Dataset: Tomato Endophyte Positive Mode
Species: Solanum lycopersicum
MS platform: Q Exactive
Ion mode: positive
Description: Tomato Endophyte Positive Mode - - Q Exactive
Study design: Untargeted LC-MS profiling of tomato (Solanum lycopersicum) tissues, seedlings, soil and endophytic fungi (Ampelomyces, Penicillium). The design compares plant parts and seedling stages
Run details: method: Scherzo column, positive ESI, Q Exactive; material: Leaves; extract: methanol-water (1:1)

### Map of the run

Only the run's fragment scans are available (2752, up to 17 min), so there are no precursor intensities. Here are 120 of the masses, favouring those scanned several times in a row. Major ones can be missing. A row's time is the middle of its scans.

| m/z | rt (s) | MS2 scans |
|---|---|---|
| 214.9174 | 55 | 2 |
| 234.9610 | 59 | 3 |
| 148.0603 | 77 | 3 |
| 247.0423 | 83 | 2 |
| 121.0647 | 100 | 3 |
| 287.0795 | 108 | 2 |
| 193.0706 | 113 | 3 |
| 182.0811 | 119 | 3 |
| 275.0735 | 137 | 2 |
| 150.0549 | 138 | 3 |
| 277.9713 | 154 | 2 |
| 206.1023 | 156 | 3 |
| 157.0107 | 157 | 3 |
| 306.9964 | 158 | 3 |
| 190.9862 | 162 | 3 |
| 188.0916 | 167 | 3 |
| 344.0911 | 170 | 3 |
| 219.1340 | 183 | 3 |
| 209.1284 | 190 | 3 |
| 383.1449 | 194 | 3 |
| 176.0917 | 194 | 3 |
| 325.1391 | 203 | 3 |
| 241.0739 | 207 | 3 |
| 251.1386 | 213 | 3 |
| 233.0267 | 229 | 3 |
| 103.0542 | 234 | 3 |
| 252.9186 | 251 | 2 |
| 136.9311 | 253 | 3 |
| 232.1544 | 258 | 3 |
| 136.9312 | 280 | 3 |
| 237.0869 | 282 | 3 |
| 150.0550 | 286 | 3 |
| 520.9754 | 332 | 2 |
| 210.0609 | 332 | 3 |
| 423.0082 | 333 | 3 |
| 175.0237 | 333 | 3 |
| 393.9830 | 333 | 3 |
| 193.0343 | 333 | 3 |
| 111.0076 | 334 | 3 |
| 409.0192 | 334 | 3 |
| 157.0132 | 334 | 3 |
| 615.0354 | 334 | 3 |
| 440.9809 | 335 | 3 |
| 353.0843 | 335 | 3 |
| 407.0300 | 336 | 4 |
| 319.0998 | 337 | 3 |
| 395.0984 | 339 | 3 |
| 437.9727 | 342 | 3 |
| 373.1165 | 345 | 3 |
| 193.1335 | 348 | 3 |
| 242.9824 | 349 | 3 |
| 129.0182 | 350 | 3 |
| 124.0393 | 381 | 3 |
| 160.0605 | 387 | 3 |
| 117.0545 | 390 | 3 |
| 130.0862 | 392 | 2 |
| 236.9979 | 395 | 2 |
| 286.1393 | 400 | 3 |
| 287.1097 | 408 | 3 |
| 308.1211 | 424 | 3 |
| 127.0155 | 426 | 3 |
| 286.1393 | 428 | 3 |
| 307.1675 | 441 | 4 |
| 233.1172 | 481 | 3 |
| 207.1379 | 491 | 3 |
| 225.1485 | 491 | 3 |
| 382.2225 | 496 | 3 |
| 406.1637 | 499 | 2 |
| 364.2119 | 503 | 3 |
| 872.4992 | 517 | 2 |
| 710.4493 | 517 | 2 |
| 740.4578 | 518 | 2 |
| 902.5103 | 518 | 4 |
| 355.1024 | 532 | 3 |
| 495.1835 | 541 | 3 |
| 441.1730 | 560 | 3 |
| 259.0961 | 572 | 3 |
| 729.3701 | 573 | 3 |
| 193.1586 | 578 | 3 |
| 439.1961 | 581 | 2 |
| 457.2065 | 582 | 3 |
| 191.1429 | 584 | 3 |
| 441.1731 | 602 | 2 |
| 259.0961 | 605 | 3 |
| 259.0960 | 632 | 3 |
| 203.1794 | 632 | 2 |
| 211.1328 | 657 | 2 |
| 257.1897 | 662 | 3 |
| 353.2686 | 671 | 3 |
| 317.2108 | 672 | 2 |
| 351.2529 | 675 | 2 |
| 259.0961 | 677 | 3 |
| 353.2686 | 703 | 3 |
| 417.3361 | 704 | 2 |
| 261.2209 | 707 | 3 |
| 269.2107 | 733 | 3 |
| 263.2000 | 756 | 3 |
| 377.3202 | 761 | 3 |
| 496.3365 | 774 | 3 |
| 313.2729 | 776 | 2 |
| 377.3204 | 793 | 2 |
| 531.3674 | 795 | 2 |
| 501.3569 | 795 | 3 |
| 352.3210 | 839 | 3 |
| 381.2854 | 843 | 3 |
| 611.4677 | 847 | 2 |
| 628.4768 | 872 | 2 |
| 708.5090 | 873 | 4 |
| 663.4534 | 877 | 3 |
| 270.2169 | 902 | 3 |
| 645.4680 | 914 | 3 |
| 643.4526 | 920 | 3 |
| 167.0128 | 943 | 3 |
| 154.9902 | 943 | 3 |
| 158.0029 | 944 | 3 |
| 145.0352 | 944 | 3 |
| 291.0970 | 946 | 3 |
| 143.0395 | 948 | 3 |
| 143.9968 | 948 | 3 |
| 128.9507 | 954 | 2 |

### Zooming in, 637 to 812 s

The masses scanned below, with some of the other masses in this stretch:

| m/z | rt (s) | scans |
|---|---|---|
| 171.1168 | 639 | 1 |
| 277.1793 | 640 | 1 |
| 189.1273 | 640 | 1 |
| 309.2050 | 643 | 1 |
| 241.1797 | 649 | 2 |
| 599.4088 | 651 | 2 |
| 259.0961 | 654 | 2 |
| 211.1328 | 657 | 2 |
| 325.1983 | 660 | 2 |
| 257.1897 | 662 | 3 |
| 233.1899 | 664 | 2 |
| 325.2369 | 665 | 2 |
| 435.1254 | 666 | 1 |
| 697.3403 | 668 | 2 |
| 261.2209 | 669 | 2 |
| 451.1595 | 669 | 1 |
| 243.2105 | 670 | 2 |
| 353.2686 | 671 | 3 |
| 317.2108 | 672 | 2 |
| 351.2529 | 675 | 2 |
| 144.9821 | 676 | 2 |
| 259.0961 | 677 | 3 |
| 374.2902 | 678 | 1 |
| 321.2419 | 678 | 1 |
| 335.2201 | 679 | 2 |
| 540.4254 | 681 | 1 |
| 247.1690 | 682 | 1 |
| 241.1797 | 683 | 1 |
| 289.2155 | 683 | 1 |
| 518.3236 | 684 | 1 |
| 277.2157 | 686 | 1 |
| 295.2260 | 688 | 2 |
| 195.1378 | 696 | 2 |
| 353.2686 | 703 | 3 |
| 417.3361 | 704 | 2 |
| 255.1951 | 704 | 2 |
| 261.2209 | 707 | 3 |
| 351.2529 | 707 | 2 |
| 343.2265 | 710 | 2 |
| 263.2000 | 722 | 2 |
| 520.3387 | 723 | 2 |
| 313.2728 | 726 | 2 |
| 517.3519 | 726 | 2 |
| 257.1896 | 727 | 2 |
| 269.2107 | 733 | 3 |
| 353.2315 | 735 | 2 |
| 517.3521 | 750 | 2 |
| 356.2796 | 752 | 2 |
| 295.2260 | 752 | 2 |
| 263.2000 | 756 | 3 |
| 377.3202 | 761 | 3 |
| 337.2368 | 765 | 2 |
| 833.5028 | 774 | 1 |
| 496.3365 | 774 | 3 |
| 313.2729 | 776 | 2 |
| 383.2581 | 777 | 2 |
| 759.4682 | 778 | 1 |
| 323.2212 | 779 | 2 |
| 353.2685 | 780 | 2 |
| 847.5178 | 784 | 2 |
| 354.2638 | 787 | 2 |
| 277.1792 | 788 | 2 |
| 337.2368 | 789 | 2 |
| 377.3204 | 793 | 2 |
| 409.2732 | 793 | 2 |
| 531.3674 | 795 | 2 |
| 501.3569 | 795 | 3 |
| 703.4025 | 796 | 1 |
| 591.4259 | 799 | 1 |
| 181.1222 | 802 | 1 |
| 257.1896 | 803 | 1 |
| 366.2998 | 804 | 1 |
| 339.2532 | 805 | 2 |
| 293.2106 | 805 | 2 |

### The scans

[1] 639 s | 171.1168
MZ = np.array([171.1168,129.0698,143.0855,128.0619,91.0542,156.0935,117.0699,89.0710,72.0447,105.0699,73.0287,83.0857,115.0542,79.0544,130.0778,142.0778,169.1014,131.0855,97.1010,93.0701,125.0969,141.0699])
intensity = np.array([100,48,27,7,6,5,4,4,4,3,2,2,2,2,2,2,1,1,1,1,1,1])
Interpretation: The ion is C13H15+.
Peak assignments:
171.1168 precursor
156.0935 C12H12+•
143.0855 C11H11+ (C2H4 lost)
129.0698 C10H9+ (C3H6 lost)
128.0619 C10H8+•
117.0699 C9H9+ (C4H6 lost)
115.0542 C9H7+ (C4H8 lost)
105.0699 C8H9+ (C5H6 lost)
91.0542 C7H7+ (C6H8 lost)
83.0857 C6H11+ (C7H4 lost)

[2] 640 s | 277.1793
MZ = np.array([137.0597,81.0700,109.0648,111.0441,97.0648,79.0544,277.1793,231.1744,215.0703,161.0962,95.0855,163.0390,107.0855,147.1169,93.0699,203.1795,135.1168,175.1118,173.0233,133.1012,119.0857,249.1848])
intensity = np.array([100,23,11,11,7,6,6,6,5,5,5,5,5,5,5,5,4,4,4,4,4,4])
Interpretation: The ion is C17H25O3+.
Peak assignments:
277.1793 precursor
231.1744 C16H23O+ (CH2O2 lost)
203.1795 C15H23+ (C2H2O3 lost)
175.1118 C12H15O+ (C5H10O2 lost)
163.0390 C9H7O3+ (C8H18 lost)
161.0962 C11H13O+ (C6H12O2 lost)
147.1169 C11H15+ (C6H10O3 lost)
137.0597 C8H9O2+ (C9H16O lost)
135.1168 C10H15+ (C7H10O3 lost)
133.1012 C10H13+ (C7H12O3 lost)
119.0857 C9H11+ (C8H14O3 lost)
111.0441 C6H7O2+ (C11H18O lost)
109.0648 C7H9O+ (C10H16O2 lost)
107.0855 C8H11+ (C9H14O3 lost)
97.0648 C6H9O+ (C11H16O2 lost)
95.0855 C7H11+ (C10H14O3 lost)
93.0699 C7H9+ (C10H16O3 lost)
81.0700 C6H9+ (C11H16O3 lost)
79.0544 C6H7+ (C11H18O3 lost)

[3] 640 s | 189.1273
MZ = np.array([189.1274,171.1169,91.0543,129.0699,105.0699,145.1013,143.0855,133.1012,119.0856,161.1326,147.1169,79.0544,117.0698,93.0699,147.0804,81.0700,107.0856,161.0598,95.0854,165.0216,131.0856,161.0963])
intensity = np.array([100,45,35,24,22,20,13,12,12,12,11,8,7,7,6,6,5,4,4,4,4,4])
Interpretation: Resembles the [M+H-2H2O]+ spectrum of Dihydrojasmonic Acid (CCCCCC1C(=O)CCC1CC(=O)O, m/z 177.1274); the precursor differs by +C. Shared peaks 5, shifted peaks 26. That gives C13H17O+. The scaffold is a hypothesis.
Peak assignments:
189.1274 precursor
171.1169 C13H15+ (H2O lost)
161.1326 C12H17+ (CO lost)
161.0963 C11H13O+ (C2H4 lost)
147.1169 C11H15+ (C2H2O lost)
147.0804 C10H11O+ (C3H6 lost)
145.1013 C11H13+ (C2H4O lost)
143.0855 C11H11+ (C2H6O lost)
133.1012 C10H13+ (C3H4O lost)
131.0856 C10H11+ (C3H6O lost)
129.0699 C10H9+ (C3H8O lost)
119.0856 C9H11+ (C4H6O lost)
117.0698 C9H9+ (C4H8O lost)
107.0856 C8H11+ (C5H6O lost)
105.0699 C8H9+ (C5H8O lost)
95.0854 C7H11+ (C6H6O lost)
93.0699 C7H9+ (C6H8O lost)
91.0543 C7H7+ (C6H10O lost)
81.0700 C6H9+ (C7H8O lost)
79.0544 C6H7+ (C7H10O lost)

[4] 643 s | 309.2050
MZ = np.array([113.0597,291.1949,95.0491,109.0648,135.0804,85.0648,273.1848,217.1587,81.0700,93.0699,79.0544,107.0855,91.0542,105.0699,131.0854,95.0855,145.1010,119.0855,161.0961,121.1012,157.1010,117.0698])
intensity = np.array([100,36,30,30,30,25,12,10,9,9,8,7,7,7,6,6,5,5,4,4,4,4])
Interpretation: The ion is C18H29O4+.
Possible structures for C18H28O4 [M+H]+ (probability):
9-L1-PhytoP (LMFA02030005), CCC1=C(C=CC(O)CCCCCCCC(=O)O)CCC1=O (0.11)
something else (0.89)
Peak assignments:
291.1949 C18H27O3+ (H2O lost)
273.1848 C18H25O2+ (2 H2O lost)
217.1587 C15H21O+ (C3H8O3 lost)
161.0961 C11H13O+ (C7H16O3 lost)
145.1010 C11H13+ (C7H16O4 lost)
135.0804 C9H11O+ (C9H18O3 lost)
131.0854 C10H11+ (C8H18O4 lost)
121.1012 C9H13+ (C9H16O4 lost)
119.0855 C9H11+ (C9H18O4 lost)
113.0597 C6H9O2+ (C12H20O2 lost)
109.0648 C7H9O+
107.0855 C8H11+
105.0699 C8H9+
95.0855 C7H11+
95.0491 C6H7O+
93.0699 C7H9+
91.0542 C7H7+
85.0648 C5H9O+
81.0700 C6H9+
79.0544 C6H7+

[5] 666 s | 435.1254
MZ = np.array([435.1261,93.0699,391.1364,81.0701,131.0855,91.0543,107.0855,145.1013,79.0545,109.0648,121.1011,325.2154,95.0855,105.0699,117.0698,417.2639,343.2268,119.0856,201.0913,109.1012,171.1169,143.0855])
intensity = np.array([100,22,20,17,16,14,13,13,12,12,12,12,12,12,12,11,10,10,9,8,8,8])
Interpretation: Ion C21H30Cl3O3+, likely [M+H]+ of C21H29Cl3O3; structure open. Likely class: Steroids and steroid derivatives.
Possible structures for C21H29Cl3O3 [M+H]+ (probability):
Cloxotestosterone, CC12CCC(=O)C=C1CCC1C2CCC2(C)C(OC(O)C(Cl)(Cl)Cl)CCC12 (0.46)
CCC12CCC3C4CCC(=O)C=C4CCC3C1CCC2OC(O)C(Cl)(Cl)Cl (0.05)
something else (0.49)
Peak assignments:
435.1261 precursor
391.1364 C20H30Cl3O+ (CO2 lost)
201.0913 C13H13O2+
171.1169 C13H15+
145.1013 C11H13+
143.0855 C11H11+
131.0855 C10H11+
121.1011 C9H13+
119.0856 C9H11+
117.0698 C9H9+
109.1012 C8H13+
109.0648 C7H9O+
107.0855 C8H11+
105.0699 C8H9+
95.0855 C7H11+
93.0699 C7H9+
91.0543 C7H7+
81.0701 C6H9+
79.0545 C6H7+

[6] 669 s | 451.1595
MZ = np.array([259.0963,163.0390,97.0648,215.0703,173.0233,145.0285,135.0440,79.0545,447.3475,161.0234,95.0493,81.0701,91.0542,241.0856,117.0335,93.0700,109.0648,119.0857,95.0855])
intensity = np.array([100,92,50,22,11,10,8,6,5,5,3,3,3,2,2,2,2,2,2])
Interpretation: Ion formula probably C22H27O10+.
Peak assignments:
259.0963 C15H15O4+ (C7H12O6 lost)
215.0703 C13H11O3+
163.0390 C9H7O3+
161.0234 C9H5O3+
145.0285 C9H5O2+
135.0440 C8H7O2+
97.0648 C6H9O+
79.0545 C6H7+

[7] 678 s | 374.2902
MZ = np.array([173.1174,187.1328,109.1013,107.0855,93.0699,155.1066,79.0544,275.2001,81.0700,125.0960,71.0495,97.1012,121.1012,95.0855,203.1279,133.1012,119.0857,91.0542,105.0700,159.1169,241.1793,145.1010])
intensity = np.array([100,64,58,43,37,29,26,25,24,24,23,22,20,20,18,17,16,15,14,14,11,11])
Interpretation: The ion is C20H40NO5+.
Peak assignments:
275.2001 C18H27O2+
241.1793 C14H25O3+ (C6H15NO2 lost)
203.1279 C10H19O4+ (C10H21NO lost)
187.1328 C10H19O3+ (C10H21NO2 lost)
173.1174 C9H17O3+
159.1169 C12H15+
155.1066 C9H15O2+
145.1010 C11H13+
133.1012 C10H13+
125.0960 C8H13O+
121.1012 C9H13+
119.0857 C9H11+
109.1013 C8H13+
107.0855 C8H11+
105.0700 C8H9+
97.1012 C7H13+
95.0855 C7H11+
93.0699 C7H9+
91.0542 C7H7+
81.0700 C6H9+
79.0544 C6H7+
71.0495 C4H7O+

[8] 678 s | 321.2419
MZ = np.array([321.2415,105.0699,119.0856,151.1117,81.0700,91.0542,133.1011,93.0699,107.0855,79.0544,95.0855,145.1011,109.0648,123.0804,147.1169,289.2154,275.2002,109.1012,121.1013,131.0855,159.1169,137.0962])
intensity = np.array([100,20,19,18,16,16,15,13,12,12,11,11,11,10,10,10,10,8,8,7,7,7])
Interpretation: The ion is C20H33O3+.
Possible structures for C20H32O3 [M+H]+ (probability):
12,15-Epoxy-13,14-dimethyloctadeca-12,14,16-trienoic acid, CC=Cc1oc(CCCCCCCCCCC(=O)O)c(C)c1C (0.07)
CC1=C(CCC(C)CC(=O)O)C2(C)CCCC(C)(C)C2C(=O)C1 (0.04)
14-[(E)-hex-1-enoxy]tetradeca-8,11,13-trienoic acid, CCCCC=COC=CC=CCC=CCCCCCCC(=O)O (0.03)
something else (0.86)
Peak assignments:
321.2415 precursor
289.2154 C19H29O2+ (CH4O lost)
275.2002 C18H27O2+ (C2H6O lost)
159.1169 C12H15+ (C8H18O3 lost)
151.1117 C10H15O+ (C10H18O2 lost)
147.1169 C11H15+ (C9H18O3 lost)
145.1011 C11H13+ (C9H20O3 lost)
137.0962 C9H13O+ (C11H20O2 lost)
133.1011 C10H13+ (C10H20O3 lost)
131.0855 C10H11+ (C10H22O3 lost)
123.0804 C8H11O+ (C12H22O2 lost)
121.1013 C9H13+
119.0856 C9H11+
109.1012 C8H13+
109.0648 C7H9O+
107.0855 C8H11+
105.0699 C8H9+
95.0855 C7H11+
93.0699 C7H9+
91.0542 C7H7+
81.0700 C6H9+
79.0544 C6H7+

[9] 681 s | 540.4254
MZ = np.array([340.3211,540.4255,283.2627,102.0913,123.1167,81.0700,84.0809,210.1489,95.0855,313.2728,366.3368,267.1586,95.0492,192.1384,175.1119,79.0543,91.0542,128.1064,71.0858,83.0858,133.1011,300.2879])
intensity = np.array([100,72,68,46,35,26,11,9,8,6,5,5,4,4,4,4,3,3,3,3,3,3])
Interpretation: The ion is C31H58NO6+.
Peak assignments:
540.4255 precursor
366.3368 C23H44NO2+ (C8H14O4 lost)
340.3211 C21H42NO2+
313.2728 C19H37O3+
283.2627 C18H35O2+
267.1586 C15H23O4+
210.1489 C12H20NO2+
123.1167 C9H15+
102.0913 C5H12NO+
95.0855 C7H11+
95.0492 C6H7O+
84.0809 C5H10N+
81.0700 C6H9+

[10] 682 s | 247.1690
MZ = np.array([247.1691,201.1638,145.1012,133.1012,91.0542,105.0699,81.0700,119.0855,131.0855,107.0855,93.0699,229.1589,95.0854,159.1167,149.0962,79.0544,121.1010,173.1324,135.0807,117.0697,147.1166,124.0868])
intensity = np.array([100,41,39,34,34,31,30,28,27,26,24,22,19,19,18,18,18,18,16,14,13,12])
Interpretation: The ion is C16H23O2+.
Peak assignments:
247.1691 precursor
229.1589 C16H21O+ (H2O lost)
201.1638 C15H21+ (CH2O2 lost)
173.1324 C13H17+ (C3H6O2 lost)
159.1167 C12H15+ (C4H8O2 lost)
149.0962 C10H13O+ (C6H10O lost)
147.1166 C11H15+ (C5H8O2 lost)
145.1012 C11H13+ (C5H10O2 lost)
135.0807 C9H11O+ (C7H12O lost)
133.1012 C10H13+ (C6H10O2 lost)
131.0855 C10H11+ (C6H12O2 lost)
121.1010 C9H13+ (C7H10O2 lost)
119.0855 C9H11+ (C7H12O2 lost)
117.0697 C9H9+ (C7H14O2 lost)
107.0855 C8H11+ (C8H12O2 lost)
105.0699 C8H9+ (C8H14O2 lost)
95.0854 C7H11+ (C9H12O2 lost)
93.0699 C7H9+ (C9H14O2 lost)
91.0542 C7H7+ (C9H16O2 lost)
81.0700 C6H9+ (C10H14O2 lost)
79.0544 C6H7+ (C10H16O2 lost)

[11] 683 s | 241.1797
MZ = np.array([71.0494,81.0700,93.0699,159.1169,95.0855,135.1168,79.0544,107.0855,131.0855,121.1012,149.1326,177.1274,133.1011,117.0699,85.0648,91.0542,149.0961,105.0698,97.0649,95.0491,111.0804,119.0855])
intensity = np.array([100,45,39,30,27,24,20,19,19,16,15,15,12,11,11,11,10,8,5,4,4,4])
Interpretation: Ion C14H25O3+, likely [M+H]+ of C14H24O3; structure open.
Possible structures for C14H24O3 [M+H]+ (probability):
methyl 12-methoxydodeca-9,11-dienoate, COC=CC=CCCCCCCCC(=O)OC (0.21)
something else (0.79)
Peak assignments:
177.1274 C12H17O+
159.1169 C12H15+
149.1326 C11H17+ (C3H8O3 lost)
135.1168 C10H15+ (C4H10O3 lost)
131.0855 C10H11+
121.1012 C9H13+ (C5H12O3 lost)
117.0699 C9H9+
107.0855 C8H11+ (C6H14O3 lost)
105.0698 C8H9+
97.0649 C6H9O+ (C8H16O2 lost)
95.0855 C7H11+ (C7H14O3 lost)
95.0491 C6H7O+ (C8H18O2 lost)
93.0699 C7H9+ (C7H16O3 lost)
91.0542 C7H7+
85.0648 C5H9O+ (C9H16O2 lost)
81.0700 C6H9+ (C8H16O3 lost)
79.0544 C6H7+ (C8H18O3 lost)
71.0494 C4H7O+ (C10H18O2 lost)

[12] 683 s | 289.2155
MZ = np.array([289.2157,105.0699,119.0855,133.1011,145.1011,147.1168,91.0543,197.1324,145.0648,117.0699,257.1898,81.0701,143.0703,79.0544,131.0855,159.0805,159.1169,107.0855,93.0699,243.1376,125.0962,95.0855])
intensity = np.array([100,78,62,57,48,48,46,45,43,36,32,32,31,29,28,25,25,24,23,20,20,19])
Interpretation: The ion is C19H29O2+.
Peak assignments:
289.2157 precursor
257.1898 C18H25O+ (CH4O lost)
159.1169 C12H15+ (C7H14O2 lost)
159.0805 C11H11O+ (C8H18O lost)
147.1168 C11H15+ (C8H14O2 lost)
145.1011 C11H13+ (C8H16O2 lost)
145.0648 C10H9O+ (C9H20O lost)
133.1011 C10H13+ (C9H16O2 lost)
131.0855 C10H11+ (C9H18O2 lost)
125.0962 C8H13O+ (C11H16O lost)
119.0855 C9H11+ (C10H18O2 lost)
117.0699 C9H9+ (C10H20O2 lost)
107.0855 C8H11+ (C11H18O2 lost)
105.0699 C8H9+ (C11H20O2 lost)
95.0855 C7H11+ (C12H18O2 lost)
93.0699 C7H9+ (C12H20O2 lost)
91.0543 C7H7+ (C12H22O2 lost)
81.0701 C6H9+
79.0544 C6H7+

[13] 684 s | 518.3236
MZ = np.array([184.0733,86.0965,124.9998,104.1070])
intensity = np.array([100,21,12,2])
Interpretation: Fragments are those of a lysophosphatidylcholine. Mass fits LPC 18:3, C26H48NO7P, as [M+H]+. Double-bond position and branching are not determined.
Peak assignments:
184.0733 C5H15NO4P+
124.9998 C2H6O4P+
86.0965 C5H12N+

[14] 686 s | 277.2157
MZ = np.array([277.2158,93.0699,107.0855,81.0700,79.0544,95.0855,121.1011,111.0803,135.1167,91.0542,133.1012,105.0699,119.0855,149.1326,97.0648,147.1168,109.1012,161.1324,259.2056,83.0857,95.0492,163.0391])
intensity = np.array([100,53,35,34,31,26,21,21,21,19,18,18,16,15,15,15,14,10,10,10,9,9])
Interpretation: The ion is C18H29O2+.
Peak assignments:
277.2158 precursor
259.2056 C18H27O+ (H2O lost)
161.1324 C12H17+ (C6H12O2 lost)
149.1326 C11H17+ (C7H12O2 lost)
147.1168 C11H15+ (C7H14O2 lost)
135.1167 C10H15+ (C8H14O2 lost)
133.1012 C10H13+ (C8H16O2 lost)
121.1011 C9H13+ (C9H16O2 lost)
119.0855 C9H11+ (C9H18O2 lost)
111.0803 C7H11O+ (C11H18O lost)
109.1012 C8H13+ (C10H16O2 lost)
107.0855 C8H11+ (C10H18O2 lost)
105.0699 C8H9+ (C10H20O2 lost)
97.0648 C6H9O+ (C12H20O lost)
95.0855 C7H11+ (C11H18O2 lost)
95.0492 C6H7O+ (C12H22O lost)
93.0699 C7H9+ (C11H20O2 lost)
91.0542 C7H7+ (C11H22O2 lost)
83.0857 C6H11+ (C12H18O2 lost)
81.0700 C6H9+ (C12H20O2 lost)
79.0544 C6H7+ (C12H22O2 lost)

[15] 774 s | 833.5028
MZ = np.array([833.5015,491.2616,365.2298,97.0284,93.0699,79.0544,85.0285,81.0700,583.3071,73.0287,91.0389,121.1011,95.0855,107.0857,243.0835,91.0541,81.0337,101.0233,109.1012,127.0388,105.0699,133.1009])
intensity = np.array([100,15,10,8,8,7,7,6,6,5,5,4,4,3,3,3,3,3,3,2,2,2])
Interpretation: Fragments with one fitting formula: 133.1009 C10H13+, 127.0388 C6H7O3+, 121.1011 C9H13+, 109.1012 C8H13+, 107.0857 C8H11+, 105.0699 C8H9+, 101.0233 C4H5O3+, 97.0284 C5H5O2+, 95.0855 C7H11+, 93.0699 C7H9+, 91.0541 C7H7+, 91.0389 C3H7O3+, 85.0285 C4H5O2+, 81.0700 C6H9+, 81.0337 C5H5O+, 79.0544 C6H7+, 73.0287 C3H5O2+. Commonly read as 91.0541 (benzyl or tropylium), though other structures fit.

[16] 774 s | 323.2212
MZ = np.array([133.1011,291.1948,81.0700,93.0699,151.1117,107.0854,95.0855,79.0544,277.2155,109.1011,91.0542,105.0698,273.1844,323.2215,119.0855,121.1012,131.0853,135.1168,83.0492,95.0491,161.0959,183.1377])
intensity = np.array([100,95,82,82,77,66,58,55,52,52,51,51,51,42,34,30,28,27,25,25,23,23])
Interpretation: A weak lead: FA 18:4;O2 methyl ester, C19H30O4, [M+H]+.
Peak assignments:
323.2215 precursor
291.1948 C18H27O3+ (CH4O lost)
277.2155 C18H29O2+ (CH2O2 lost)
273.1844 C18H25O2+
183.1377 C11H19O2+ (C8H12O2 lost)
161.0959 C11H13O+ (C8H18O3 lost)
151.1117 C10H15O+ (C9H16O3 lost)
135.1168 C10H15+ (C9H16O4 lost)
133.1011 C10H13+ (C9H18O4 lost)
131.0853 C10H11+ (C9H20O4 lost)
121.1012 C9H13+
119.0855 C9H11+
109.1011 C8H13+
107.0854 C8H11+
105.0698 C8H9+
95.0855 C7H11+
95.0491 C6H7O+
93.0699 C7H9+
91.0542 C7H7+
83.0492 C5H7O+
81.0700 C6H9+
79.0544 C6H7+

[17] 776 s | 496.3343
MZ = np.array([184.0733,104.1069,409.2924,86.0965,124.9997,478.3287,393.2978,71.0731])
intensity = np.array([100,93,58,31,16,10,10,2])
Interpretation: Fragments with one fitting formula: 104.1069 C5H14NO+, 86.0965 C5H12N+. Commonly read as 104.1069 (choline), though other structures fit.

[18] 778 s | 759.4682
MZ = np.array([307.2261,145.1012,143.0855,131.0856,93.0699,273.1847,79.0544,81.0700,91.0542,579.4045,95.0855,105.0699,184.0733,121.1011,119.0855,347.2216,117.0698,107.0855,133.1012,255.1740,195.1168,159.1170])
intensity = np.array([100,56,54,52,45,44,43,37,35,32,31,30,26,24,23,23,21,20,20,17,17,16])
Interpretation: Ion formula probably C43H67O11+.
Peak assignments:
579.4045 C37H55O5+ (C6H12O6 lost)
347.2216 C21H31O4+
307.2261 C19H31O3+
273.1847 C18H25O2+
255.1740 C18H23O+
195.1168 C15H15+
159.1170 C12H15+
145.1012 C11H13+
143.0855 C11H11+
133.1012 C10H13+
131.0856 C10H11+
121.1011 C9H13+
119.0855 C9H11+
117.0698 C9H9+
107.0855 C8H11+
105.0699 C8H9+
95.0855 C7H11+
93.0699 C7H9+
91.0542 C7H7+
81.0700 C6H9+
79.0544 C6H7+

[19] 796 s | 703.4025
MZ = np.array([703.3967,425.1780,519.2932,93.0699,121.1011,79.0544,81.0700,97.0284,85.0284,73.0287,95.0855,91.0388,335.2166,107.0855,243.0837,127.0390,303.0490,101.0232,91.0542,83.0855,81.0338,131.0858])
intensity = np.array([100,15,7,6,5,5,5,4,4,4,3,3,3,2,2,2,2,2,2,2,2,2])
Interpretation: Fragments with one fitting formula: 131.0858 C10H11+, 127.0390 C6H7O3+, 121.1011 C9H13+, 107.0855 C8H11+, 101.0232 C4H5O3+, 97.0284 C5H5O2+, 95.0855 C7H11+, 93.0699 C7H9+, 91.0542 C7H7+, 91.0388 C3H7O3+, 85.0284 C4H5O2+, 83.0855 C6H11+, 81.0700 C6H9+, 81.0338 C5H5O+, 79.0544 C6H7+, 73.0287 C3H5O2+. Formula candidates: C37H60NaO11+, score 0.15.

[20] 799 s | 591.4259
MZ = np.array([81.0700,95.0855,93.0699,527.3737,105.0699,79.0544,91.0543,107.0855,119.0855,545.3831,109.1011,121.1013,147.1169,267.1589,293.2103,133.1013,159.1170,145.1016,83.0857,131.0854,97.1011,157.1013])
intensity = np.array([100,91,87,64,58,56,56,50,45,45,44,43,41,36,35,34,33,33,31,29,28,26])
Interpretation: Ion formula probably C35H59O7+.
Peak assignments:
545.3831 C33H53O6+ (C2H6O lost)
527.3737 C33H51O5+
293.2103 C18H29O3+
267.1589 C15H23O4+
159.1170 C12H15+
157.1013 C12H13+
147.1169 C11H15+
145.1016 C11H13+
133.1013 C10H13+
131.0854 C10H11+
121.1013 C9H13+
119.0855 C9H11+
109.1011 C8H13+
107.0855 C8H11+
105.0699 C8H9+
97.1011 C7H13+
95.0855 C7H11+
93.0699 C7H9+
91.0543 C7H7+
83.0857 C6H11+
81.0700 C6H9+
79.0544 C6H7+

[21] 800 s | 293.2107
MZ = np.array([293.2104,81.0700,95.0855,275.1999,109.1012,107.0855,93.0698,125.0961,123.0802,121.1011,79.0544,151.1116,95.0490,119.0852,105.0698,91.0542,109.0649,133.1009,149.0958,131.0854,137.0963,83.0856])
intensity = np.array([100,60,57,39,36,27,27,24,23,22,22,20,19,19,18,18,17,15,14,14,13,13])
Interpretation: The ion is C18H29O3+. Likely class: Fatty Acyls.
Peak assignments:
293.2104 precursor
275.1999 C18H27O2+ (H2O lost)
151.1116 C10H15O+ (C8H14O2 lost)
149.0958 C10H13O+ (C8H16O2 lost)
137.0963 C9H13O+ (C9H16O2 lost)
133.1009 C10H13+ (C8H16O3 lost)
131.0854 C10H11+ (C8H18O3 lost)
125.0961 C8H13O+ (C10H16O2 lost)
123.0802 C8H11O+ (C10H18O2 lost)
121.1011 C9H13+ (C9H16O3 lost)
119.0852 C9H11+ (C9H18O3 lost)
109.1012 C8H13+ (C10H16O3 lost)
109.0649 C7H9O+ (C11H20O2 lost)
107.0855 C8H11+ (C10H18O3 lost)
105.0698 C8H9+ (C10H20O3 lost)
95.0855 C7H11+ (C11H18O3 lost)
95.0490 C6H7O+ (C12H22O2 lost)
93.0698 C7H9+
91.0542 C7H7+
83.0856 C6H11+
81.0700 C6H9+
79.0544 C6H7+

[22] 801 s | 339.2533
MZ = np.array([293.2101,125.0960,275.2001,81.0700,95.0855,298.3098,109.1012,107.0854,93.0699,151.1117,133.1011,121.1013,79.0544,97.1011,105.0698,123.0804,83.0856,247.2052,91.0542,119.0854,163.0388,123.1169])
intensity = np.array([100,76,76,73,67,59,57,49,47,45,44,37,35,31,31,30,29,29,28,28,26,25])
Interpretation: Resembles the [M+H-H2O]+ spectrum of FA 18:2;O3 (m/z 311.2217); the precursor differs by +C2H4. (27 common, 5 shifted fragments) That gives C20H35O4+. The formula is firmer than the structure.
Peak assignments:
293.2101 C18H29O3+ (C2H6O lost)
275.2001 C18H27O2+
151.1117 C10H15O+ (C10H20O3 lost)
133.1011 C10H13+
125.0960 C8H13O+
123.1169 C9H15+
123.0804 C8H11O+
121.1013 C9H13+
119.0854 C9H11+
109.1012 C8H13+
107.0854 C8H11+
105.0698 C8H9+
97.1011 C7H13+
95.0855 C7H11+
93.0699 C7H9+
91.0542 C7H7+
83.0856 C6H11+
81.0700 C6H9+
79.0544 C6H7+

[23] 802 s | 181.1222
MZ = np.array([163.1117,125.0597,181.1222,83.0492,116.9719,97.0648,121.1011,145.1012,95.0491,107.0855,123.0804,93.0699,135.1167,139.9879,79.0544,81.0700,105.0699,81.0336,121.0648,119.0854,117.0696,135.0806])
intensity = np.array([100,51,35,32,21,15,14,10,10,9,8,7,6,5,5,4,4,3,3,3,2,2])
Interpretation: Ion C11H17O2+, likely [M+H]+ of C11H16O2; structure open.
Possible structures for C11H16O2 [M+H]+ (probability):
3-methyl-1-(7-oxabicyclo[2.2.1]heptan-2-yl)but-2-en-1-one, CC(C)=CC(=O)C1CC2CCC1O2 (0.10)
2,2-dimethyl-5,6,7,8-tetrahydro-3H-chromen-4-one, CC1(C)CC(=O)C2=C(CCCC2)O1 (0.06)
CC(C)=CC(=O)CC1CCCC1=O (in silico) (0.03)
something else (0.81)
Peak assignments:
181.1222 precursor
163.1117 C11H15O+ (H2O lost)
145.1012 C11H13+ (2 H2O lost)
135.1167 C10H15+ (CH2O2 lost)
125.0597 C7H9O2+ (C4H8 lost)
123.0804 C8H11O+ (C3H6O lost)
121.1011 C9H13+ (C2H4O2 lost)
107.0855 C8H11+ (C3H6O2 lost)
97.0648 C6H9O+ (C5H8O lost)
95.0491 C6H7O+ (C5H10O lost)
93.0699 C7H9+ (C4H8O2 lost)
83.0492 C5H7O+ (C6H10O lost)
79.0544 C6H7+ (C5H10O2 lost)

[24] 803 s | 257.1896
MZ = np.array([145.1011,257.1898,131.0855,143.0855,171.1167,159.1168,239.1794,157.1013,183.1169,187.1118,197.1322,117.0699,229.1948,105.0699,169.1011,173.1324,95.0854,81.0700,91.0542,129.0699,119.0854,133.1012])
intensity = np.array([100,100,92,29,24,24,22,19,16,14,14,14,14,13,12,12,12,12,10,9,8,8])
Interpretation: The ion is C18H25O+.
Peak assignments:
257.1898 precursor
239.1794 C18H23+ (H2O lost)
229.1948 C17H25+ (CO lost)
197.1322 C15H17+ (C3H8O lost)
187.1118 C13H15O+ (C5H10 lost)
183.1169 C14H15+ (C4H10O lost)
173.1324 C13H17+ (C5H8O lost)
171.1167 C13H15+ (C5H10O lost)
169.1011 C13H13+ (C5H12O lost)
159.1168 C12H15+ (C6H10O lost)
157.1013 C12H13+ (C6H12O lost)
145.1011 C11H13+ (C7H12O lost)
143.0855 C11H11+ (C7H14O lost)
133.1012 C10H13+ (C8H12O lost)
131.0855 C10H11+ (C8H14O lost)
129.0699 C10H9+ (C8H16O lost)
119.0854 C9H11+ (C9H14O lost)
117.0699 C9H9+ (C9H16O lost)
105.0699 C8H9+ (C10H16O lost)
95.0854 C7H11+ (C11H14O lost)
91.0542 C7H7+ (C11H18O lost)
81.0700 C6H9+ (C12H16O lost)

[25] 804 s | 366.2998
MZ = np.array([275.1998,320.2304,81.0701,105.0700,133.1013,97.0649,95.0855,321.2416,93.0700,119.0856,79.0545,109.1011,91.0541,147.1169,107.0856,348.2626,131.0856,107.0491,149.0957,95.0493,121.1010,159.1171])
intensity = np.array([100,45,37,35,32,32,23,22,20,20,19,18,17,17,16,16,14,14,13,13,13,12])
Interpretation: Ion formula probably C22H40NO3+.
Peak assignments:
321.2416 C20H33O3+ (C2H7N lost)
159.1171 C12H15+
149.0957 C10H13O+
147.1169 C11H15+
133.1013 C10H13+
131.0856 C10H11+
121.1010 C9H13+
119.0856 C9H11+
109.1011 C8H13+
107.0856 C8H11+
107.0491 C7H7O+
105.0700 C8H9+
97.0649 C6H9O+
95.0855 C7H11+
95.0493 C6H7O+
93.0700 C7H9+
91.0541 C7H7+
81.0701 C6H9+
79.0545 C6H7+

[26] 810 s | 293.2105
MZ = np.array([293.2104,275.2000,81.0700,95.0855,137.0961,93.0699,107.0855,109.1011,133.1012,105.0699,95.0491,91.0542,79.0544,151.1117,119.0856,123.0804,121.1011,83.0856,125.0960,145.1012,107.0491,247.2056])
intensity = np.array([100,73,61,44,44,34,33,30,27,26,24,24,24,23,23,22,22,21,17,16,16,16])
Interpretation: The ion is C18H29O3+.
Peak assignments:
293.2104 precursor
275.2000 C18H27O2+ (H2O lost)
247.2056 C17H27O+ (CH2O2 lost)
151.1117 C10H15O+ (C8H14O2 lost)
145.1012 C11H13+ (C7H16O3 lost)
137.0961 C9H13O+ (C9H16O2 lost)
133.1012 C10H13+ (C8H16O3 lost)
125.0960 C8H13O+ (C10H16O2 lost)
123.0804 C8H11O+ (C10H18O2 lost)
121.1011 C9H13+ (C9H16O3 lost)
119.0856 C9H11+ (C9H18O3 lost)
109.1011 C8H13+ (C10H16O3 lost)
107.0855 C8H11+ (C10H18O3 lost)
107.0491 C7H7O+ (C11H22O2 lost)
105.0699 C8H9+ (C10H20O3 lost)
95.0855 C7H11+ (C11H18O3 lost)
95.0491 C6H7O+ (C12H22O2 lost)
93.0699 C7H9+
91.0542 C7H7+
83.0856 C6H11+
81.0700 C6H9+
79.0544 C6H7+

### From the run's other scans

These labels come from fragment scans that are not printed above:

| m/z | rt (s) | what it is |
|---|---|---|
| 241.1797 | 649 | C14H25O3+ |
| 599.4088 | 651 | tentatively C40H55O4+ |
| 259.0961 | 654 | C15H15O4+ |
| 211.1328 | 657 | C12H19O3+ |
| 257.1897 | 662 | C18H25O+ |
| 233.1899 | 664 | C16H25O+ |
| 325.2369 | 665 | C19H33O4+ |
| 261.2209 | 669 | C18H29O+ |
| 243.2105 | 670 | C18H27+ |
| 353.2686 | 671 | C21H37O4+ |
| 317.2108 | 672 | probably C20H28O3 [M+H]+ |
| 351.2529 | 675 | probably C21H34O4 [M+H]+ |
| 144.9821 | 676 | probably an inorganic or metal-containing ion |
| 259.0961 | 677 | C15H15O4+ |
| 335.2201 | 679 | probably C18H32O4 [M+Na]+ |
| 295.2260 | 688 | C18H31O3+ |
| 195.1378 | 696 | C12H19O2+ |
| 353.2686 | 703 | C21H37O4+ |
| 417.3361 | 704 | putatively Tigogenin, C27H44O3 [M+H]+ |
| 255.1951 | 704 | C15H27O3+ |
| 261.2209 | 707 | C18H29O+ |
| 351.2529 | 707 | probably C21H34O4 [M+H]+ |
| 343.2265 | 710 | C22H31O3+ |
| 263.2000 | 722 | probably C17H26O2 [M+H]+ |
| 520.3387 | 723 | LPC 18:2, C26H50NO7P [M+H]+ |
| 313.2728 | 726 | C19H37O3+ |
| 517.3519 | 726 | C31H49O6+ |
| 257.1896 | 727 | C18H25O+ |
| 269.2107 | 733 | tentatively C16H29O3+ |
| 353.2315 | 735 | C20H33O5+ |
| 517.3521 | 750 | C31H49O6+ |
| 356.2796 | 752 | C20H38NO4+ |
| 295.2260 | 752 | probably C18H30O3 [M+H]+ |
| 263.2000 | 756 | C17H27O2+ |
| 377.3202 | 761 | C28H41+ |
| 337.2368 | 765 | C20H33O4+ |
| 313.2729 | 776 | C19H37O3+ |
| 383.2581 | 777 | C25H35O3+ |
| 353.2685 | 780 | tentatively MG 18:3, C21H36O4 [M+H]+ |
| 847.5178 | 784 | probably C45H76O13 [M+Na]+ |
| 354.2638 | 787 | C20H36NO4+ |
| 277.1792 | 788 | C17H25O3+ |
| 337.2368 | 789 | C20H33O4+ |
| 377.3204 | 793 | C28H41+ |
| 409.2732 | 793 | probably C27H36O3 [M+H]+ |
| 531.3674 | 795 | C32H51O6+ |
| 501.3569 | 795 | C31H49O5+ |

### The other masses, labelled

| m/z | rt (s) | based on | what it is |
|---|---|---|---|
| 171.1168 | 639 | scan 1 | C13H15+ |
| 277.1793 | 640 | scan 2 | C17H25O3+ |
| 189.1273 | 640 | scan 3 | C13H17O+ |
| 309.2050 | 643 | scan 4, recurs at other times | C18H29O4+ (perhaps background, or a peak's tail) |
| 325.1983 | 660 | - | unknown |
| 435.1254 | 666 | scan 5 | probably C21H29Cl3O3 [M+H]+ |
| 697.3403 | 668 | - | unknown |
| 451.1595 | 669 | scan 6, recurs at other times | tentatively C22H27O10+ (perhaps background, or a peak's tail) |
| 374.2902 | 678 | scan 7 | C20H40NO5+ |
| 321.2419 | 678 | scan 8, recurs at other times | C20H33O3+ (perhaps background, or a peak's tail) |
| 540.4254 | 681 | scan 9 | C31H58NO6+ |
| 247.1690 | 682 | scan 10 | C16H23O2+ |
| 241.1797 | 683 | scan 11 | probably C14H24O3 [M+H]+ |
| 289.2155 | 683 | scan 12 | C19H29O2+ |
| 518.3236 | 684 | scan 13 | LPC 18:3, C26H48NO7P [M+H]+ |
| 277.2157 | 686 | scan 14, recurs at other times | C18H29O2+ (perhaps background, or a peak's tail) |
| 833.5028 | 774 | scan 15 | unknown |
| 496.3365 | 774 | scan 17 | unknown |
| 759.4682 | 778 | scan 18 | tentatively C43H67O11+ |
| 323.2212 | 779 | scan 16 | tentatively FA 18:4;O2 methyl ester, C19H30O4 [M+H]+ |
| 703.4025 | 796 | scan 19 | unknown |
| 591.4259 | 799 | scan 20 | tentatively C35H59O7+ |
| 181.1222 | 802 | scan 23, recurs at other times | probably C11H16O2 [M+H]+ (perhaps background, or a peak's tail) |
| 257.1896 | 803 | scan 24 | C18H25O+ |
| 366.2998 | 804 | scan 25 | tentatively C22H40NO3+ |
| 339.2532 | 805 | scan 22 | C20H35O4+ |
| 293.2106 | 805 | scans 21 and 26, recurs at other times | C18H29O3+ (perhaps background, or a peak's tail) |